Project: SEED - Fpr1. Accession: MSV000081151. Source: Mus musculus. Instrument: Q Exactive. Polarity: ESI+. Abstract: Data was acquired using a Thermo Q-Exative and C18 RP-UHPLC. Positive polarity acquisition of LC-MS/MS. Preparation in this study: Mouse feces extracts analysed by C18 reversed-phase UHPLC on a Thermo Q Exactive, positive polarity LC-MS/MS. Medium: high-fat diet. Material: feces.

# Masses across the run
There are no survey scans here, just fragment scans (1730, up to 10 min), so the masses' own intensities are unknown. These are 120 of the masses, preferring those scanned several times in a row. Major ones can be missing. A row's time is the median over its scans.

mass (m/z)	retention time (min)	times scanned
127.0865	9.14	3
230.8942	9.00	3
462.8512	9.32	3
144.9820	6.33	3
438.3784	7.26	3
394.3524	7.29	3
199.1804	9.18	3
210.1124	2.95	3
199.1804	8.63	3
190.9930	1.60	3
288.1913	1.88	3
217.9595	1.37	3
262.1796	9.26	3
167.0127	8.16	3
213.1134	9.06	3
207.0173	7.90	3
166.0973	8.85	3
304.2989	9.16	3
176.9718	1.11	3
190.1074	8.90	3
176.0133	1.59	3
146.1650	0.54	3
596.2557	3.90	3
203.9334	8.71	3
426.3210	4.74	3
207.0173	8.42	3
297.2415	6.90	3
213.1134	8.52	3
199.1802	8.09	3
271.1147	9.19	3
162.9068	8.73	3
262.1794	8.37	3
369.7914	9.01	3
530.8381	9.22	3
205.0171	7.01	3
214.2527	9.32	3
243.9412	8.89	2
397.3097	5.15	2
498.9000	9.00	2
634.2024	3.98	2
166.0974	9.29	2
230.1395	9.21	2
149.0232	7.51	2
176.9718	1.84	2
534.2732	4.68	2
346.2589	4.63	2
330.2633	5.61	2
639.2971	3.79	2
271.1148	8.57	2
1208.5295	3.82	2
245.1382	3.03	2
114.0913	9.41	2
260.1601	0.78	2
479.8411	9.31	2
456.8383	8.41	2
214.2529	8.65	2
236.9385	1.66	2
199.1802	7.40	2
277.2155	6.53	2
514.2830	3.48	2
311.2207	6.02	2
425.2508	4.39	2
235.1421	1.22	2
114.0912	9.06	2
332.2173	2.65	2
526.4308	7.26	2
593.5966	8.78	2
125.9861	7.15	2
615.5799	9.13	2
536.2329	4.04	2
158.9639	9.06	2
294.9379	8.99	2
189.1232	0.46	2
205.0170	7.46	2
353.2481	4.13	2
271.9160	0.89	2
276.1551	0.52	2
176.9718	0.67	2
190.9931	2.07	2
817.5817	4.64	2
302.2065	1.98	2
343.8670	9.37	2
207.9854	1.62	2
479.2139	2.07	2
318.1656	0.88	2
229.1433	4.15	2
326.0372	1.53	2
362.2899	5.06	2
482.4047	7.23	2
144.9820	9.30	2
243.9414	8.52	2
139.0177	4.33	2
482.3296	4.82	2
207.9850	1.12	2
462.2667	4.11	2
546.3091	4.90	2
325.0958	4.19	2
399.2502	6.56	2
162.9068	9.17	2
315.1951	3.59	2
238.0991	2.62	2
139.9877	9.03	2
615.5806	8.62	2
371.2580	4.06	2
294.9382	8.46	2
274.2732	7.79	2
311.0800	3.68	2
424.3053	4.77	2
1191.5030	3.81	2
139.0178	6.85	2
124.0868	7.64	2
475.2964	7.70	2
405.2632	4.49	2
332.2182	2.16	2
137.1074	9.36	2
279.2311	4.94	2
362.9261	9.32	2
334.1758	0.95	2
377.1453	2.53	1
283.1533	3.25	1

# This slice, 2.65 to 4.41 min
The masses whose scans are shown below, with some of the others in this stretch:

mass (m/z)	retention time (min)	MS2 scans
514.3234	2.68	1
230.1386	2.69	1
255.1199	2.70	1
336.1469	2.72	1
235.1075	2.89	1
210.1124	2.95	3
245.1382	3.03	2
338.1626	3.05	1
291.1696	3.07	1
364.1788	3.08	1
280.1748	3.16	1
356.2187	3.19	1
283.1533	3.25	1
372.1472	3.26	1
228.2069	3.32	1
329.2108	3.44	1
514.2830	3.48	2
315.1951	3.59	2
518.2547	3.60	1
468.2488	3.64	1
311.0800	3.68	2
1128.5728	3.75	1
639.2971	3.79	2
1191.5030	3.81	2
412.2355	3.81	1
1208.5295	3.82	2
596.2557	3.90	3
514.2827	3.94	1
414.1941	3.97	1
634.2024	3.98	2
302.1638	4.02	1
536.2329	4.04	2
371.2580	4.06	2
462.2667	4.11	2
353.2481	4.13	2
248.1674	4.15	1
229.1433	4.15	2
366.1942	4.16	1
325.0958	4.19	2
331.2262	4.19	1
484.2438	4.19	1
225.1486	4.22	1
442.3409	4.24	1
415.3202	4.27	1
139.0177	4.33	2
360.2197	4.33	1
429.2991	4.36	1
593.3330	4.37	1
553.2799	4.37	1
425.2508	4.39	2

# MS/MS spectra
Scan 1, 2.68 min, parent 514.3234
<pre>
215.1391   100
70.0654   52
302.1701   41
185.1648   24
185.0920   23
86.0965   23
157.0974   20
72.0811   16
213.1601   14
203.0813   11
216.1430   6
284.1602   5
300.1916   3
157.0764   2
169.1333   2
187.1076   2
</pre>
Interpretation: C24H44N5O7+; most likely C24H43N5O7 as [M+H]+. No structure assigned. Confidence 0.99. Likely class: Polypeptides.
Annotated peaks:
  70.0654 = C4H8N+
  72.0811 = C4H10N+
  86.0965 = C5H12N+
  157.0974 = C7H13N2O2+
  185.0920 = C8H13N2O3+
  185.1648 = C10H21N2O+
  203.0813 = C11H11N2O2+
  213.1601 = C11H21N2O2+
  215.1391 = C10H19N2O3+
  284.1602 = C13H22N3O4+
  302.1701 = C13H24N3O5+

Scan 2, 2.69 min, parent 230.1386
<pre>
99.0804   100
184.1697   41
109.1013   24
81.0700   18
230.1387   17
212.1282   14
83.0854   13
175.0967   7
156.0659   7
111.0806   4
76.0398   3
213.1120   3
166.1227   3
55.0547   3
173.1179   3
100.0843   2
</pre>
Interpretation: The ion is C11H20NO4+. Confidence 1.00. Likely class: Carboxylic acids and derivatives.
Annotated peaks:
  81.0700 = C6H9+
  83.0854 = C6H11+
  99.0804 = C6H11O+
  109.1013 = C8H13+
  156.0659 = C7H10NO3+ loss of C4H10O
  175.0967 = C8H15O4+ loss of C3H5N
  212.1282 = C11H18NO3+ loss of H2O
  230.1387 = C11H20NO4+ (precursor)

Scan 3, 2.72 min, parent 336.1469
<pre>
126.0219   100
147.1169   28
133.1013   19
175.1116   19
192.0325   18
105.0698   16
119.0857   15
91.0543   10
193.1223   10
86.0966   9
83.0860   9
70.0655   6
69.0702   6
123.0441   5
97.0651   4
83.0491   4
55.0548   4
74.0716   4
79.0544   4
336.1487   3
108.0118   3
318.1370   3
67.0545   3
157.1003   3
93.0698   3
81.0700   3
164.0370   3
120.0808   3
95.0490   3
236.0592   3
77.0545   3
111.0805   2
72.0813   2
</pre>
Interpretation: Level 4: C14H25NO6S | [M+H]+.
Annotated peaks:
  69.0702 = C5H9+
  70.0655 = C4H8N+
  83.0860 = C6H11+
  86.0966 = C5H12N+
  91.0543 = C7H7+
  97.0651 = C6H9O+
  105.0698 = C8H9+
  119.0857 = C9H11+
  123.0441 = C7H7O2+
  126.0219 = C2H8NO3S+
  133.1013 = C10H13+
  147.1169 = C11H15+
  175.1116 = C12H15O+
  192.0325 = C6H10NO4S+
  193.1223 = C12H17O2+
  336.1487 = C14H26NO6S+ (precursor)

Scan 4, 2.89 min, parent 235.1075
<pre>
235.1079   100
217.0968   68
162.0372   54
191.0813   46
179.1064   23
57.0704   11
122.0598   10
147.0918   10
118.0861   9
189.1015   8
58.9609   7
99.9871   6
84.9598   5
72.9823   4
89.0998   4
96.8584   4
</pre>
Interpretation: The ion is C12H15N2O3+. Confidence 0.99.
Annotated peaks:
  57.0704 = C4H9+
  122.0598 = C7H8NO+
  147.0918 = C9H11N2+ loss of C3H4O3
  179.1064 = C11H15O2+ loss of CN2O
  189.1015 = C11H13N2O+ loss of CH2O2
  191.0813 = C10H11N2O2+ loss of C2H4O
  217.0968 = C12H13N2O2+ loss of H2O
  235.1079 = C12H15N2O3+ (precursor)

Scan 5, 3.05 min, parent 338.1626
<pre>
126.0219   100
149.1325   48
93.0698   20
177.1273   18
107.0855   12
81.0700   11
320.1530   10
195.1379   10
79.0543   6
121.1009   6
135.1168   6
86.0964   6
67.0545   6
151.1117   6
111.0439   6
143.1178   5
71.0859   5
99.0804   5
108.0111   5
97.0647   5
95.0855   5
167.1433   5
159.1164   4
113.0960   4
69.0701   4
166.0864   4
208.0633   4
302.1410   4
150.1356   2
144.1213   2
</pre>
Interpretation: C14H28NO6S+; most likely C14H27NO6S as [M+H]+. No structure assigned. Confidence 0.75.
Annotated peaks:
  67.0545 = C5H7+
  69.0701 = C5H9+
  71.0859 = C5H11+
  79.0543 = C6H7+
  81.0700 = C6H9+
  86.0964 = C5H12N+
  93.0698 = C7H9+
  95.0855 = C7H11+
  97.0647 = C6H9O+
  99.0804 = C6H11O+
  107.0855 = C8H11+
  108.0111 = C2H6NO2S+
  111.0439 = C6H7O2+
  113.0960 = C7H13O+
  121.1009 = C9H13+
  126.0219 = C2H8NO3S+
  135.1168 = C10H15+
  149.1325 = C11H17+
  151.1117 = C10H15O+
  159.1164 = C12H15+
  167.1433 = C11H19O+
  177.1273 = C12H17O+
  195.1379 = C12H19O2+
  320.1530 = C14H26NO5S+ loss of H2O

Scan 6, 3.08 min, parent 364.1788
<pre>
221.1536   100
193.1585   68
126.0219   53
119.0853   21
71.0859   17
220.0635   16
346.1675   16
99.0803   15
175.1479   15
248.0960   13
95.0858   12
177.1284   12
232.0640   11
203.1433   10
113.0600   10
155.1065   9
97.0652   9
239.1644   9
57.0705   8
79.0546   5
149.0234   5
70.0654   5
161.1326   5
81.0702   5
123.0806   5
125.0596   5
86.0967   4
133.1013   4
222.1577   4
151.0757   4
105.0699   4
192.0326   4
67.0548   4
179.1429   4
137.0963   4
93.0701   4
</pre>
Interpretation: C16H30NO6S+; most likely C16H29NO6S as [M+H]+. No structure assigned. Confidence 0.92.
Candidates for C16H29NO6S [M+H]+, with the chance of each:
  CCCCCC(=O)CCC(=O)CCCCC(=O)NCCS(=O)(=O)O (in silico) 0.15
  CCCCCC(=O)CCCC(=O)CCCC(=O)NCCS(=O)(=O)O (in silico) 0.03
  other 0.82
Annotated peaks:
  57.0705 = C4H9+
  67.0548 = C5H7+
  70.0654 = C4H8N+
  71.0859 = C5H11+
  79.0546 = C6H7+
  81.0702 = C6H9+
  86.0967 = C5H12N+
  95.0858 = C7H11+
  97.0652 = C6H9O+
  99.0803 = C6H11O+
  105.0699 = C8H9+
  113.0600 = C6H9O2+
  119.0853 = C9H11+
  123.0806 = C8H11O+
  125.0596 = C7H9O2+
  126.0219 = C2H8NO3S+
  133.1013 = C10H13+
  149.0234 = C8H5O3+
  151.0757 = C9H11O2+
  155.1065 = C9H15O2+
  161.1326 = C12H17+
  175.1479 = C13H19+
  192.0326 = C6H10NO4S+
  193.1585 = C13H21O+
  203.1433 = C14H19O+
  220.0635 = C8H14NO4S+
  221.1536 = C14H21O2+
  232.0640 = C9H14NO4S+
  239.1644 = C14H23O3+
  248.0960 = C10H18NO4S+
  346.1675 = C16H28NO5S+ loss of H2O

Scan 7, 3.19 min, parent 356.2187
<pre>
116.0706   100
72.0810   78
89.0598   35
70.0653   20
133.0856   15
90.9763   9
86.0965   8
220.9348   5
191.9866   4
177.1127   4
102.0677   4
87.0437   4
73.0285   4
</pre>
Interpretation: C17H30N3O5+; most likely C17H29N3O5 as [M+H]+. No structure assigned. Confidence 0.96. Likely class: Carboxylic acids and derivatives.
Annotated peaks:
  70.0653 = C4H8N+
  72.0810 = C4H10N+
  86.0965 = C5H12N+
  116.0706 = C5H10NO2+

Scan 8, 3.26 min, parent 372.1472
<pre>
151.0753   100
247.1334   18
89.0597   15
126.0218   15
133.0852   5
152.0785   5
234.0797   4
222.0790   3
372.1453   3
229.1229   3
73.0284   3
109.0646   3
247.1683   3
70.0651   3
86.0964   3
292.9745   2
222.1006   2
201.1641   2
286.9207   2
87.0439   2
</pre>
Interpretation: C17H26NO6S+; most likely C17H25NO6S as [M+H]+. No structure assigned. Confidence 0.95. Likely class: Benzopyrans.
Candidates for C17H25NO6S [M+H]+, with the chance of each:
  Cc1c(O)cc2c(c1C)OC(C)(CCC(=O)NCCS(=O)(=O)O)CC2 (in silico) 0.20
  other 0.80
Annotated peaks:
  89.0597 = C4H9O2+
  126.0218 = C2H8NO3S+
  133.0852 = C6H13O3+
  151.0753 = C9H11O2+
  234.0797 = C9H16NO4S+
  247.1334 = C15H19O3+
  372.1453 = C17H26NO6S+ (precursor)

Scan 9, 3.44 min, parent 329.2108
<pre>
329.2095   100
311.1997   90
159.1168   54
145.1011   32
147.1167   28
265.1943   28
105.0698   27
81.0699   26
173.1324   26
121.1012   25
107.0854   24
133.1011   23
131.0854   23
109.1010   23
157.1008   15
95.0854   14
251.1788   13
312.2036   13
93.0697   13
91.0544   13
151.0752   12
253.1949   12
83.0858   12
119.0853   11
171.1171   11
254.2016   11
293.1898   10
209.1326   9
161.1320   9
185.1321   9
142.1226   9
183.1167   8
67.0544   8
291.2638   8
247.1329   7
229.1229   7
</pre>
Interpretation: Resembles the [M+H-H2O]+ spectrum of Gitoxigenin (CC12CCC(O)CC1CCC1C2CCC2(C)C(C3=CC(=O)OC3)C(O)CC12O, m/z 373.2373); the precursor differs by -C2H4O. Ion formula C21H29O3+. Treat the relationship as a lead only.
Annotated peaks:
  67.0544 = C5H7+
  81.0699 = C6H9+
  91.0544 = C7H7+
  93.0697 = C7H9+
  95.0854 = C7H11+
  105.0698 = C8H9+
  107.0854 = C8H11+
  109.1010 = C8H13+
  119.0853 = C9H11+
  121.1012 = C9H13+
  131.0854 = C10H11+
  133.1011 = C10H13+
  145.1011 = C11H13+
  147.1167 = C11H15+
  157.1008 = C12H13+
  159.1168 = C12H15+
  161.1320 = C12H17+
  171.1171 = C13H15+
  173.1324 = C13H17+
  183.1167 = C14H15+
  185.1321 = C14H17+
  209.1326 = C16H17+
  265.1943 = C20H25+ loss of CH2O2 + H2O
  293.1898 = C21H25O+ loss of 2 H2O
  311.1997 = C21H27O2+ loss of H2O
  329.2095 = C21H29O3+ (precursor)

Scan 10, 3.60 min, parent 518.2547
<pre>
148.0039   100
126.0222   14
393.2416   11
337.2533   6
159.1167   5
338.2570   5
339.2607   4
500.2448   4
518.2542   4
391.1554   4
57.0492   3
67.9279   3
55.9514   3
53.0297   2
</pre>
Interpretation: C26H41NNaO6S+; most likely C26H41NO6S as [M+Na]+. No structure assigned. Confidence 0.95. Likely class: Steroids and steroid derivatives.
Annotated peaks:
  126.0222 = C2H8NO3S+
  159.1167 = C12H15+
  500.2448 = C26H39NNaO5S+ loss of H2O
  518.2542 = C26H41NNaO6S+ (precursor)

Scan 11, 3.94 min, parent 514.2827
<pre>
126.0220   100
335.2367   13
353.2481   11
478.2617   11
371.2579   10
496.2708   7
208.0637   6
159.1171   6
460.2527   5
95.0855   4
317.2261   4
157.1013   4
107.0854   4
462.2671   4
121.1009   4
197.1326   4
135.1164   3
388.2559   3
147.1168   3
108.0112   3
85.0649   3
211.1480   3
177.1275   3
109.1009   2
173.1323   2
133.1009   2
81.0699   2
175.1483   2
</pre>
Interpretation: Level 3: related to the [M+H-H2O]+ ion of taurohyocholic acid, CC(CCC(=O)NCCS(=O)(=O)O)C1CCC2C3C(O)C(O)C4CC(O)CCC4(C)C3CCC12C, with +O (+15.9949 Da). That gives C26H44NO7S+. Likely change: an extra oxygen (hydroxylated or oxidized form). The scaffold is a hypothesis.
Annotated peaks:
  81.0699 = C6H9+
  85.0649 = C5H9O+
  95.0855 = C7H11+
  108.0112 = C2H6NO2S+
  109.1009 = C8H13+
  121.1009 = C9H13+
  126.0220 = C2H8NO3S+
  133.1009 = C10H13+
  135.1164 = C10H15+
  147.1168 = C11H15+
  159.1171 = C12H15+
  173.1323 = C13H17+
  175.1483 = C13H19+
  177.1275 = C12H17O+
  197.1326 = C15H17+
  208.0637 = C7H14NO4S+
  211.1480 = C16H19+
  335.2367 = C24H31O+
  353.2481 = C24H33O2+
  371.2579 = C24H35O3+
  478.2617 = C26H40NO5S+ loss of 2 H2O
  496.2708 = C26H42NO6S+ loss of H2O

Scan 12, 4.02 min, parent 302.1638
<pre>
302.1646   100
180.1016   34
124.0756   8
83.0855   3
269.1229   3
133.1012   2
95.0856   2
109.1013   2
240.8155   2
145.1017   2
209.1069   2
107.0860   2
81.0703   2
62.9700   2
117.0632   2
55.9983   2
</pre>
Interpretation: Small ions: 145.1017 C11H13+, 133.1012 C10H13+, 124.0756 C7H10NO+, 109.1013 C8H13+, 107.0860 C8H11+, 95.0856 C7H11+, 83.0855 C6H11+, 81.0703 C6H9+.

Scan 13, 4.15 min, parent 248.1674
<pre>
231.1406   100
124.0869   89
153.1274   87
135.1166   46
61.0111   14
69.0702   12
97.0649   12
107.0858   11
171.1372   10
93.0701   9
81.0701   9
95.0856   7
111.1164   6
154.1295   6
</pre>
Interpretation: The ion is C12H26NO2S+. Confidence 0.93.
Annotated peaks:
  61.0111 = C2H5S+
  69.0702 = C5H9+
  81.0701 = C6H9+
  93.0701 = C7H9+
  95.0856 = C7H11+
  97.0649 = C6H9O+
  107.0858 = C8H11+
  111.1164 = C8H15+
  135.1166 = C10H15+
  153.1274 = C10H17O+
  171.1372 = C10H19O2+ loss of C2H7NS
  231.1406 = C12H23O2S+ loss of NH3

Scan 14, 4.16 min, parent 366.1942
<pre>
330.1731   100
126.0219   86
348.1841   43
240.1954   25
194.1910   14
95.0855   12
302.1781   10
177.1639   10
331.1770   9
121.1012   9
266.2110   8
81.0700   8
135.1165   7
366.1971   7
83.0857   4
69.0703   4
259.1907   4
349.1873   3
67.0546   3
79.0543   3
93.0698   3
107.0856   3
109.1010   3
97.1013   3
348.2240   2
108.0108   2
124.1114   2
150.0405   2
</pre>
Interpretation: C16H32NO6S+; most likely C16H31NO6S as [M+H]+. No structure assigned. Confidence 1.00. Likely class: Fatty Acyls.
Candidates for C16H31NO6S [M+H]+, with the chance of each:
  O=C(O)CCCCCCCCCCCCC(=O)NCCS(=O)(=O)O (in silico) 0.18
  other 0.82
Annotated peaks:
  81.0700 = C6H9+
  83.0857 = C6H11+
  95.0855 = C7H11+
  121.1012 = C9H13+
  126.0219 = C2H8NO3S+
  135.1165 = C10H15+
  177.1639 = C13H21+
  194.1910 = C13H24N+
  240.1954 = C14H26NO2+
  266.2110 = C16H28NO2+
  302.1781 = C15H28NO3S+ loss of CH2O2 + H2O
  330.1731 = C16H28NO4S+ loss of 2 H2O
  348.1841 = C16H30NO5S+ loss of H2O
  366.1971 = C16H32NO6S+ (precursor)

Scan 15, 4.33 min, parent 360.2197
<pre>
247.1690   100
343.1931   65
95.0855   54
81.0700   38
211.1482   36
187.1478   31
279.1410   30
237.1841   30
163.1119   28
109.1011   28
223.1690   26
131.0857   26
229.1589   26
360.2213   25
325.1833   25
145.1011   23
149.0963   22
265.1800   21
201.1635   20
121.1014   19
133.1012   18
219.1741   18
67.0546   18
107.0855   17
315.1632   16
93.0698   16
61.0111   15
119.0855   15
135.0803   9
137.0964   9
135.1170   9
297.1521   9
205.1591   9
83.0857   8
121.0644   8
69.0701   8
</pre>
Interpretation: Tentative composition C18H34NO4S+. Confidence 0.76.
Annotated peaks:
  61.0111 = C2H5S+
  67.0546 = C5H7+
  69.0701 = C5H9+
  81.0700 = C6H9+
  83.0857 = C6H11+
  93.0698 = C7H9+
  95.0855 = C7H11+
  107.0855 = C8H11+
  109.1011 = C8H13+
  119.0855 = C9H11+
  121.0644 = C8H9O+
  121.1014 = C9H13+
  131.0857 = C10H11+
  133.1012 = C10H13+
  135.0803 = C9H11O+
  135.1170 = C10H15+
  137.0964 = C9H13O+
  145.1011 = C11H13+
  149.0963 = C10H13O+
  163.1119 = C11H15O+
  187.1478 = C14H19+
  201.1635 = C15H21+
  205.1591 = C14H21O+
  211.1482 = C16H19+
  219.1741 = C15H23O+
  223.1690 = C14H23O2+
  229.1589 = C16H21O+
  237.1841 = C15H25O2+
  247.1690 = C16H23O2+
  265.1800 = C16H25O3+
  279.1410 = C16H23O2S+
  297.1521 = C16H25O3S+
  315.1632 = C16H27O4S+ loss of C2H7N
  325.1833 = C18H29O3S+ loss of H2O + NH3
  343.1931 = C18H31O4S+ loss of NH3
  360.2213 = C18H34NO4S+ (precursor)

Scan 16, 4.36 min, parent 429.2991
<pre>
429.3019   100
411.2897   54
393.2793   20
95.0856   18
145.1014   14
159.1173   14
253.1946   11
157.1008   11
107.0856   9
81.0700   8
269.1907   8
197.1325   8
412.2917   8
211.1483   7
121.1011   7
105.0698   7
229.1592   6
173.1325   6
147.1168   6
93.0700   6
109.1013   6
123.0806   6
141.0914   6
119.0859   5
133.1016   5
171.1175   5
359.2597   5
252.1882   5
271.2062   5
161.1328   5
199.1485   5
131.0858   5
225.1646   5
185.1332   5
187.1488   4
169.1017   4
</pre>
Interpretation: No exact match. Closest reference: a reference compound, CC(CCCC(CO)C(=O)O)C1CCC2C3C(O)CC4CC(O)CCC4(C)C3CC(O)C12C ([M+H-2H2O]+ 431.3156), shifted by -2.0157 (-H2). That gives C27H41O4+. The scaffold is a hypothesis.
Annotated peaks:
  93.0700 = C7H9+
  95.0856 = C7H11+
  105.0698 = C8H9+
  107.0856 = C8H11+
  109.1013 = C8H13+
  119.0859 = C9H11+
  121.1011 = C9H13+
  131.0858 = C10H11+
  133.1016 = C10H13+
  141.0914 = C8H13O2+
  145.1014 = C11H13+
  147.1168 = C11H15+
  157.1008 = C12H13+
  159.1173 = C12H15+
  161.1328 = C12H17+
  169.1017 = C13H13+
  171.1175 = C13H15+
  173.1325 = C13H17+
  185.1332 = C14H17+
  187.1488 = C14H19+
  197.1325 = C15H17+
  199.1485 = C15H19+
  211.1483 = C16H19+
  225.1646 = C17H21+
  229.1592 = C16H21O+
  253.1946 = C19H25+
  393.2793 = C27H37O2+ loss of 2 H2O
  411.2897 = C27H39O3+ loss of H2O
  429.3019 = C27H41O4+ (precursor)

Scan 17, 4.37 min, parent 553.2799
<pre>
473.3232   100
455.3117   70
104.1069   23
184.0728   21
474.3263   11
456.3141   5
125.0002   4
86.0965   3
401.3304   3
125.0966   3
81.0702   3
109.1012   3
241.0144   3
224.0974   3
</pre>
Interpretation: C27H46NaO8S+; most likely C27H46O8S as [M+Na]+. No structure assigned. Confidence 0.95. Likely class: Steroids and steroid derivatives.
Annotated peaks:
  455.3117 = C27H44NaO4+ loss of H2O4S
  473.3232 = C27H46NaO5+ loss of SO3

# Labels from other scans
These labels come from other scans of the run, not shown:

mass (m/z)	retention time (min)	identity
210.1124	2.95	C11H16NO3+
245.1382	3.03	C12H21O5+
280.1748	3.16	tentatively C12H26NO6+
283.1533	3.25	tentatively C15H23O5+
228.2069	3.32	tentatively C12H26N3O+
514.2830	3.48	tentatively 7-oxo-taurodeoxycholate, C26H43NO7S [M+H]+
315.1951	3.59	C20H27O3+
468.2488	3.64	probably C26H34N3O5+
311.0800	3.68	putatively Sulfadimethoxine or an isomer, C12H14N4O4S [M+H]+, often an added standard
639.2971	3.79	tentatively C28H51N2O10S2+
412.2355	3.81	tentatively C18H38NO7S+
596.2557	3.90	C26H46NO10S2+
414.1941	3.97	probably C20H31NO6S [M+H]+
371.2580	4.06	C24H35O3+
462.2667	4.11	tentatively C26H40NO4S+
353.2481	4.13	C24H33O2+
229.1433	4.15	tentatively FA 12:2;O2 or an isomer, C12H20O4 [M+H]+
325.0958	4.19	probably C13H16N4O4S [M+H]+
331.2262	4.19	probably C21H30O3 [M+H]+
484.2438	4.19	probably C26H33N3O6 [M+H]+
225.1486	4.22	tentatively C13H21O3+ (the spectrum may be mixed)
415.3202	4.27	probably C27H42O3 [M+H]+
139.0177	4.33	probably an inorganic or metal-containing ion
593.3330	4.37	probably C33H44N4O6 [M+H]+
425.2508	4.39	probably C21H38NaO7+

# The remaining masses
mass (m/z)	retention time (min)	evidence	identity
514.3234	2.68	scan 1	probably C24H43N5O7 [M+H]+
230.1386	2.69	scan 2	C11H20NO4+
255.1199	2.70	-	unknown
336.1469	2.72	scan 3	probably C14H25NO6S [M+H]+
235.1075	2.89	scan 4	C12H15N2O3+
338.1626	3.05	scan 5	probably C14H27NO6S [M+H]+
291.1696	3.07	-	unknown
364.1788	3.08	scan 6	probably C16H29NO6S [M+H]+
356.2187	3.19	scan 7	probably C17H29N3O5 [M+H]+
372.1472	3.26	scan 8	probably C17H25NO6S [M+H]+
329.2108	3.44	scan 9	C21H29O3+
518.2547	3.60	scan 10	probably C26H41NO6S [M+Na]+
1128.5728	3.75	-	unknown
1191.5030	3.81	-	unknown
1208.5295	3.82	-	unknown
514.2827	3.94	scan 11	C26H44NO7S+
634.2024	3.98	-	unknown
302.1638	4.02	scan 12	unknown
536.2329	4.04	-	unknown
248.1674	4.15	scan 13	C12H26NO2S+
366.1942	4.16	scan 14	probably C16H31NO6S [M+H]+
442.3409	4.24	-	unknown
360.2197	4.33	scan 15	tentatively C18H34NO4S+
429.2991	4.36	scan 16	C27H41O4+
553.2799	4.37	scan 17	probably C27H46O8S [M+Na]+